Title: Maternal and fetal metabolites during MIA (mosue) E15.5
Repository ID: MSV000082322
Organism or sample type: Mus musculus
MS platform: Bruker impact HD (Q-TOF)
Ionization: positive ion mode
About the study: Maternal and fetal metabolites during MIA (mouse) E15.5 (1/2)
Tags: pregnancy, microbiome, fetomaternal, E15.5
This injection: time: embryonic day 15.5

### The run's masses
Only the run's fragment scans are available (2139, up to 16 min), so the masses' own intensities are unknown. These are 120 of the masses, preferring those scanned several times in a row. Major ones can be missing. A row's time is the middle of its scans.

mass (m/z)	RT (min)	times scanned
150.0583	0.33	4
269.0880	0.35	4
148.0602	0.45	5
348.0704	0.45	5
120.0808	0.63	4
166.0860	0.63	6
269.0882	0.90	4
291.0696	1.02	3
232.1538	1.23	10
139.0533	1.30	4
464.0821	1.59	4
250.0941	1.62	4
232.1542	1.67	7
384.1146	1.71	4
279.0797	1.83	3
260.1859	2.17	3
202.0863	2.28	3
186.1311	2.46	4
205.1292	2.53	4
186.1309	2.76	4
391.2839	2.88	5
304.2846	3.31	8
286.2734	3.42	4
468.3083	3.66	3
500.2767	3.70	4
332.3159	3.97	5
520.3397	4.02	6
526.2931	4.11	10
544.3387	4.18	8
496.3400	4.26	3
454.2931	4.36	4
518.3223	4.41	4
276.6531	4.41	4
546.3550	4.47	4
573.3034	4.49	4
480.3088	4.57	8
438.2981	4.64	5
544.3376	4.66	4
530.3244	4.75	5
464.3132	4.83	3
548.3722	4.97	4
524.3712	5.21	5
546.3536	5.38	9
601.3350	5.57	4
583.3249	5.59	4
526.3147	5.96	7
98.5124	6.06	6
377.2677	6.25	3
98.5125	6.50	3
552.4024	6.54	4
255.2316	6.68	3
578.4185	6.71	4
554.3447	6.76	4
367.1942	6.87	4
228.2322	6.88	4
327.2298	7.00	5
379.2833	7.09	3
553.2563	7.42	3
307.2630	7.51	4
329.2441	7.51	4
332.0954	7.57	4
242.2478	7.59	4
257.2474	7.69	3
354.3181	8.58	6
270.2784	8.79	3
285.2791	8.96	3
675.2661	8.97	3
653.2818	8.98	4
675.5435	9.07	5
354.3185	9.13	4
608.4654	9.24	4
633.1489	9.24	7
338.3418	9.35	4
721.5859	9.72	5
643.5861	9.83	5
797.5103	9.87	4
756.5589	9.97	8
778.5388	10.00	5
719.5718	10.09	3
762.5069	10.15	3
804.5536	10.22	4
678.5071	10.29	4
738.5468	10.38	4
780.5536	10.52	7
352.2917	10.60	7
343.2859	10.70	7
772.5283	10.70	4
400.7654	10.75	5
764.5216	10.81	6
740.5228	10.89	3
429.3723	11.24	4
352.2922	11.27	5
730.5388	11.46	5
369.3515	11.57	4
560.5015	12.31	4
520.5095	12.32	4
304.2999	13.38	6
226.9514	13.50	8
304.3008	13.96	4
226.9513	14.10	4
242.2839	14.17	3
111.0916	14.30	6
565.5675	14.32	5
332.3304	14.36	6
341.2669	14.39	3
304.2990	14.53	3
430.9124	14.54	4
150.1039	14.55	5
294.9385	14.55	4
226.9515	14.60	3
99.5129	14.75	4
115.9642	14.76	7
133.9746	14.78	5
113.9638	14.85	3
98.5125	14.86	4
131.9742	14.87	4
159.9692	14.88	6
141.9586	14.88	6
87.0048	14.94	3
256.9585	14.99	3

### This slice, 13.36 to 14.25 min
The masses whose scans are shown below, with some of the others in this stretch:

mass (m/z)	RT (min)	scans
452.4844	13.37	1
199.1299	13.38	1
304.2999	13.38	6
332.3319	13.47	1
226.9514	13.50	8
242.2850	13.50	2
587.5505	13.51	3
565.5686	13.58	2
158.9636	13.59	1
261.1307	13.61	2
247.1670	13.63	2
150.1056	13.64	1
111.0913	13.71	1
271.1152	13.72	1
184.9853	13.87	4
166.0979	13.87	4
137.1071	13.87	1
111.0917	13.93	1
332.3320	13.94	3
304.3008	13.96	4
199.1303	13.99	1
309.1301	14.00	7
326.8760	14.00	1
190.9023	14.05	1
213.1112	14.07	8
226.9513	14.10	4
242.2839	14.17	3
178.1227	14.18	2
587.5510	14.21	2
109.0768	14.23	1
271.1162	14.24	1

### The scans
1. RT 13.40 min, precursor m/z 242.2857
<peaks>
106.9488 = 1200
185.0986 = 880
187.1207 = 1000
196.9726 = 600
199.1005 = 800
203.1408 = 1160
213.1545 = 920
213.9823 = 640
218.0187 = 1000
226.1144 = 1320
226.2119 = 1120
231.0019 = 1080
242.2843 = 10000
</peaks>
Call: Best ion formula, uncertain: C16H36N+. This scan alone may not settle the call.

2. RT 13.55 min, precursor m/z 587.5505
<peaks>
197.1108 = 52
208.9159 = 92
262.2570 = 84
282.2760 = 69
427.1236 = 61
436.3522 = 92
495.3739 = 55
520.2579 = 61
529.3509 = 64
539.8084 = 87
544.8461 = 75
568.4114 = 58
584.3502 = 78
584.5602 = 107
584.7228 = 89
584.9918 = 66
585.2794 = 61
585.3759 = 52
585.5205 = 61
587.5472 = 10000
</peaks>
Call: Best ion formula, uncertain: C36H72N2NaO2+. Another ion of the same compound would help confirm this.

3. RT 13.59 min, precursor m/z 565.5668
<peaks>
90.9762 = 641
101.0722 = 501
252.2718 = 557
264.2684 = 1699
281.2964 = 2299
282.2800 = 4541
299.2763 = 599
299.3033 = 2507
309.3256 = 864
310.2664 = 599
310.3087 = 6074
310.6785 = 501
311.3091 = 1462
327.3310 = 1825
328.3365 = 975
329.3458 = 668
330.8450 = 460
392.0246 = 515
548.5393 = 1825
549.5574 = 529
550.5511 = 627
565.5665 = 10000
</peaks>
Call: Best ion formula, uncertain: C36H73N2O2+.

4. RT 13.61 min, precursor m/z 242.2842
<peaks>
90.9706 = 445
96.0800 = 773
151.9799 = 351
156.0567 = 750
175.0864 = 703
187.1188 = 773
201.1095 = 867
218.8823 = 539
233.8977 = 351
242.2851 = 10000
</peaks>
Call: Best ion formula, uncertain: C16H36N+.

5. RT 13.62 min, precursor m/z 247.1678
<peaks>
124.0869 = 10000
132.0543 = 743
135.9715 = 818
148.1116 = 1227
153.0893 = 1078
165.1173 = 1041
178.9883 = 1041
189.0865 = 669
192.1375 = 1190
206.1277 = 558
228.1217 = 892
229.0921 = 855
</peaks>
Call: Best ion formula, uncertain: C12H19N6+. This scan alone may not settle the call. Estimated probability 0.67.
Peak formulas, by exact mass: m/z 124.0869 C6H10N3+ (loss of C6H9N3); m/z 132.0543 C7H6N3+ (loss of C5H13N3); m/z 189.0865 C8H9N6+ (loss of C4H10); m/z 192.1375 C10H16N4+•

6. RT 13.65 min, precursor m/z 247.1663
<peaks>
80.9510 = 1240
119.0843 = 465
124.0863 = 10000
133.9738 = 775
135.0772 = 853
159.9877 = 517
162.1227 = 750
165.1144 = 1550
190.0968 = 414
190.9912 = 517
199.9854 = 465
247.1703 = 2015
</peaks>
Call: Best ion formula, uncertain: C12H19N6+. This scan alone may not settle the call. Estimated probability 0.90.
Peak formulas, by exact mass: m/z 124.0863 C6H10N3+ (loss of C6H9N3)

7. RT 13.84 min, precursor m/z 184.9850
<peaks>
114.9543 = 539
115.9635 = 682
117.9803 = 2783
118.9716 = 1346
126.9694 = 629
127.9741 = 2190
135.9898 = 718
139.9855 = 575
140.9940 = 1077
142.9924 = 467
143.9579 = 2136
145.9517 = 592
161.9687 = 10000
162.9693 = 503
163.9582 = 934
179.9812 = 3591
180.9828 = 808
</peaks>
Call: Reads as inorganic or metal-containing ion. Estimated probability 0.80.

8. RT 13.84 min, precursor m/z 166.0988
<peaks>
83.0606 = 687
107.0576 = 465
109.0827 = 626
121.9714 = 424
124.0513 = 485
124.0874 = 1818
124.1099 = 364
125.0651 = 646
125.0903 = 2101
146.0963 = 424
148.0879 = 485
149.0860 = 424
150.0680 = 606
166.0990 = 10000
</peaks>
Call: Losses from the precursor: H2O to 148.0879, C2H2O to 124.0874, C3H6 to 124.0513. Fragments with one fitting formula: 83.0606 C4H7N2+. No formula scored well. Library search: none.

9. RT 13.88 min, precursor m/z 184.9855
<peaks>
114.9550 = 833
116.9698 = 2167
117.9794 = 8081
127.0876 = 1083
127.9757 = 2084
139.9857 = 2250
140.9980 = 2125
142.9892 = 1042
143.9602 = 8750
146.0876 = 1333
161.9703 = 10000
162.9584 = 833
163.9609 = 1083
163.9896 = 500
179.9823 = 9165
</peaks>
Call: Reads as inorganic or metal-containing ion. Estimated probability 0.80.

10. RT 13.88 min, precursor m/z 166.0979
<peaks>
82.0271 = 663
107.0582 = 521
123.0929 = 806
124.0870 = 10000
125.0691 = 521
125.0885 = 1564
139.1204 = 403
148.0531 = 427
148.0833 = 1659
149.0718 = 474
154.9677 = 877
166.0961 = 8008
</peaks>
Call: Losses from the precursor: C2H2O to 124.0870. Formula candidates: C8H12N3O+, score 0.26. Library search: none.

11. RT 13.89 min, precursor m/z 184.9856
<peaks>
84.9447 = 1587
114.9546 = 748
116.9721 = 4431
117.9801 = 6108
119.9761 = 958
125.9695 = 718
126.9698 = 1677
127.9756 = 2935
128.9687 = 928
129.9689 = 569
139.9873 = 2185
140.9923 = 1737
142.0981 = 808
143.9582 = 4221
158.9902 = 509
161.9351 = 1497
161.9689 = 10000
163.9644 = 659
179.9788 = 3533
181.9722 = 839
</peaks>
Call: Reads as inorganic or metal-containing ion. Estimated probability 0.80.

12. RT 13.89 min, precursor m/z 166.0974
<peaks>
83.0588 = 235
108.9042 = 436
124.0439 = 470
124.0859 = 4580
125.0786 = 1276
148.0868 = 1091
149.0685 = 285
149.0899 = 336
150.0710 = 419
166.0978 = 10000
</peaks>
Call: Likely formula C8H11N3O ([M+H]+, ion C8H12N3O+). This scan alone may not settle the call. Estimated probability 0.76.
Peak formulas, by exact mass: m/z 124.0859 C6H10N3+ (loss of C2H2O); m/z 148.0868 C8H10N3+ (loss of H2O); m/z 166.0978 C8H12N3O+ (precursor)

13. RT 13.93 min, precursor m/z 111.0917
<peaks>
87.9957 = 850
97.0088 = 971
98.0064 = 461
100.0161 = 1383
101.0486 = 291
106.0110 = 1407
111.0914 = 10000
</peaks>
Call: Best ion formula, uncertain: C6H11N2+.

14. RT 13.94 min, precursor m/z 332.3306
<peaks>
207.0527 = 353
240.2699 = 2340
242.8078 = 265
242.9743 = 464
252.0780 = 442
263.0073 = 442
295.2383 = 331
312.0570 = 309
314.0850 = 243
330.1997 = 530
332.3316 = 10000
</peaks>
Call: Composition C23H42N+; not identified further.

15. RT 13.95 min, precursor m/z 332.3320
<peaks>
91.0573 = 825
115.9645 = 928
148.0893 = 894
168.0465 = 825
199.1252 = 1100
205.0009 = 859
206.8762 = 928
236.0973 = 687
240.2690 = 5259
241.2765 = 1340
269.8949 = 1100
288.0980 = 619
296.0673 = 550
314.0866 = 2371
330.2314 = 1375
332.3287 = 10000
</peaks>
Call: [M]+ of C23H42N; probably Benzyl-dimethyl-tetradecylammonium, CCCCCCCCCCCCCC[N+](C)(C)Cc1ccccc1 or a near isomer.

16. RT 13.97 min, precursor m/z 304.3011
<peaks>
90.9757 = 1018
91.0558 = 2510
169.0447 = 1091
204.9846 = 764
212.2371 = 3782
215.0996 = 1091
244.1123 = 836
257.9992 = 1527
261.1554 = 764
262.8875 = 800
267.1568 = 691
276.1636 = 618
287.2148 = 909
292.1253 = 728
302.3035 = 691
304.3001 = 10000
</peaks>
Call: [M]+ of C21H38N; probably Benzododecinium, CCCCCCCCCCCC[N+](C)(C)Cc1ccccc1 or a near isomer.

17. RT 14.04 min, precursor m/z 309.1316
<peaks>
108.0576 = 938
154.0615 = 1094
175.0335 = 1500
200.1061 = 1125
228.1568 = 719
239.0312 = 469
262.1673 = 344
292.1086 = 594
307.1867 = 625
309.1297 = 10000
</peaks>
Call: Formula candidates: C15H18N4NaO2+, score 0.08. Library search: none.

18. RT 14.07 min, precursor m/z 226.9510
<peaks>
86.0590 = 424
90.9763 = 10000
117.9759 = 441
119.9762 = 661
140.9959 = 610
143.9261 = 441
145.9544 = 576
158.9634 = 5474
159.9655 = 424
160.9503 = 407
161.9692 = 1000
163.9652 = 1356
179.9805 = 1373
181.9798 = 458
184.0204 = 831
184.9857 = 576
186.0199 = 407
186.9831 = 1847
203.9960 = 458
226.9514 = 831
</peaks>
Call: Reads as salt cluster ion. Estimated probability 0.80.

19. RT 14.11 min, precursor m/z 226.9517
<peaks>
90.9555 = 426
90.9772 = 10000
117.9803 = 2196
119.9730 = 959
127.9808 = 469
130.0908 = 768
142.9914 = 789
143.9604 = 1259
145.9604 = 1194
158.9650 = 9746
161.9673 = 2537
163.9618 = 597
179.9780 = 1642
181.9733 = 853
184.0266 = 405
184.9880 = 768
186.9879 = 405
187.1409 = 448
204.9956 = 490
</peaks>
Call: Reads as salt cluster ion. Estimated probability 0.80.

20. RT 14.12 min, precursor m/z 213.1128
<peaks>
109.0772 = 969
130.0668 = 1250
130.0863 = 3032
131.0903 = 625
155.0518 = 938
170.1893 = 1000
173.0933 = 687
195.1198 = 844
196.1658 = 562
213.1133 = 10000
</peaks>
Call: No formula scored well. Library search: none.

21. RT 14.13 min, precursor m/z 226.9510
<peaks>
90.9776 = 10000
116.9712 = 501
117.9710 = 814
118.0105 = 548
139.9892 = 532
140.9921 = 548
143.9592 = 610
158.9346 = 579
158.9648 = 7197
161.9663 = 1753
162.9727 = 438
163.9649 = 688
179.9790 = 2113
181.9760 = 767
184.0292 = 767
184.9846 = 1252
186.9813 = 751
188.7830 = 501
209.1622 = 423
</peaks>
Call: Reads as salt cluster ion. Estimated probability 0.80.

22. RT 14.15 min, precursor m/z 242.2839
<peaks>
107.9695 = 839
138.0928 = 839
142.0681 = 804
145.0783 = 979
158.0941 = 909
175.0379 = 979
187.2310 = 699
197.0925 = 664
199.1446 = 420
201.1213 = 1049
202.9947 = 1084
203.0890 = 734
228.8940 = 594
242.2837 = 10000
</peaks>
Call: Composition C16H36N+; not identified further.

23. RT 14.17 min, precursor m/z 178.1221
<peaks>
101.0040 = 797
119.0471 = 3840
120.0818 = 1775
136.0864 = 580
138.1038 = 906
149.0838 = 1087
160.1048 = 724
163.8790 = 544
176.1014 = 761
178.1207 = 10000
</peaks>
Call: Best ion formula, uncertain: C11H16NO+. This scan alone may not settle the call.

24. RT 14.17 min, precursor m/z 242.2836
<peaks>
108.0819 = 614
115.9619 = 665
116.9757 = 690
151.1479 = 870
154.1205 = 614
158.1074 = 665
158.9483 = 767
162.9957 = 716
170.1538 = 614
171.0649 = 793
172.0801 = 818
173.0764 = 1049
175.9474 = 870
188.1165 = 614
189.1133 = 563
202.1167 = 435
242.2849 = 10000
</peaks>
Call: Best ion formula, uncertain: C16H36N+.

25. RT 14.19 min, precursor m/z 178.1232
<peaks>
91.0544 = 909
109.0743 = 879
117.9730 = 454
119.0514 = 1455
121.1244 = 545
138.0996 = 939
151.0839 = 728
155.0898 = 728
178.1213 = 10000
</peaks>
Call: Best ion formula, uncertain: C11H16NO+. This scan alone may not settle the call.

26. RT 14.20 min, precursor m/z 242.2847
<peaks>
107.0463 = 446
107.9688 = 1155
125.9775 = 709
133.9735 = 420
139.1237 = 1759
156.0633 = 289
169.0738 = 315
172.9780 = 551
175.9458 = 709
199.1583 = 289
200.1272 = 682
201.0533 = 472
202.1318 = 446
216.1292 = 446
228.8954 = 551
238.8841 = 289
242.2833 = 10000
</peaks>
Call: Best ion formula, uncertain: C16H36N+. This scan alone may not settle the call.

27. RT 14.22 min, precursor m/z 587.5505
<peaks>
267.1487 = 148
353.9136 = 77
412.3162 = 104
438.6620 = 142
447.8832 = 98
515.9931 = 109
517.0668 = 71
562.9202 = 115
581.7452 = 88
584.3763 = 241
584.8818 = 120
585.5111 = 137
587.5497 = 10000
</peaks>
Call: Best ion formula, uncertain: C36H72N2NaO2+. Another ion of the same compound would help confirm this.

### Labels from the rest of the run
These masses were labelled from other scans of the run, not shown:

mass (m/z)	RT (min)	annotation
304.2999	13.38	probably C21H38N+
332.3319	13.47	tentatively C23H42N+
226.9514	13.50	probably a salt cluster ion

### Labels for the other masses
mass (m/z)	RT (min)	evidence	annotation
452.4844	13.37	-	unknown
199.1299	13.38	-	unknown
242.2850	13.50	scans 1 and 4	tentatively C16H36N+
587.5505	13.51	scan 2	tentatively C36H72N2NaO2+
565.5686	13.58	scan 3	tentatively C36H73N2O2+
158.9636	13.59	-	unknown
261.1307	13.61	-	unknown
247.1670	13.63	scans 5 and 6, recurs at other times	tentatively C12H19N6+ (perhaps background, or a peak's tail)
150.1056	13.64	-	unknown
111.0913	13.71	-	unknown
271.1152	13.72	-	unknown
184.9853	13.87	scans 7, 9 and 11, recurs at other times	probably an inorganic or metal-containing ion (perhaps background, or a peak's tail)
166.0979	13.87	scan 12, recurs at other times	probably C8H11N3O [M+H]+ (perhaps background, or a peak's tail)
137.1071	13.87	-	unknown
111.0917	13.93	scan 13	tentatively C6H11N2+
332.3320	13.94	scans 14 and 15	likely Benzyl-dimethyl-tetradecylammonium or an isomer, C23H42N [M]+, usually a lab contaminant
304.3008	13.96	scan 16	likely Benzododecinium or an isomer, C21H38N [M]+, usually a lab contaminant
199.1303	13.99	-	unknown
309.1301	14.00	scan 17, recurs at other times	unknown (perhaps background, or a peak's tail)
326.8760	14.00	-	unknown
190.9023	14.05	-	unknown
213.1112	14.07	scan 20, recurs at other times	unknown (perhaps background, or a peak's tail)
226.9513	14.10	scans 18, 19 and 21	probably a salt cluster ion
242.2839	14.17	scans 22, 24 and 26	probably C16H36N+
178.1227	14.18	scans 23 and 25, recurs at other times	tentatively C11H16NO+ (perhaps background, or a peak's tail)
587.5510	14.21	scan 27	tentatively C36H72N2NaO2+
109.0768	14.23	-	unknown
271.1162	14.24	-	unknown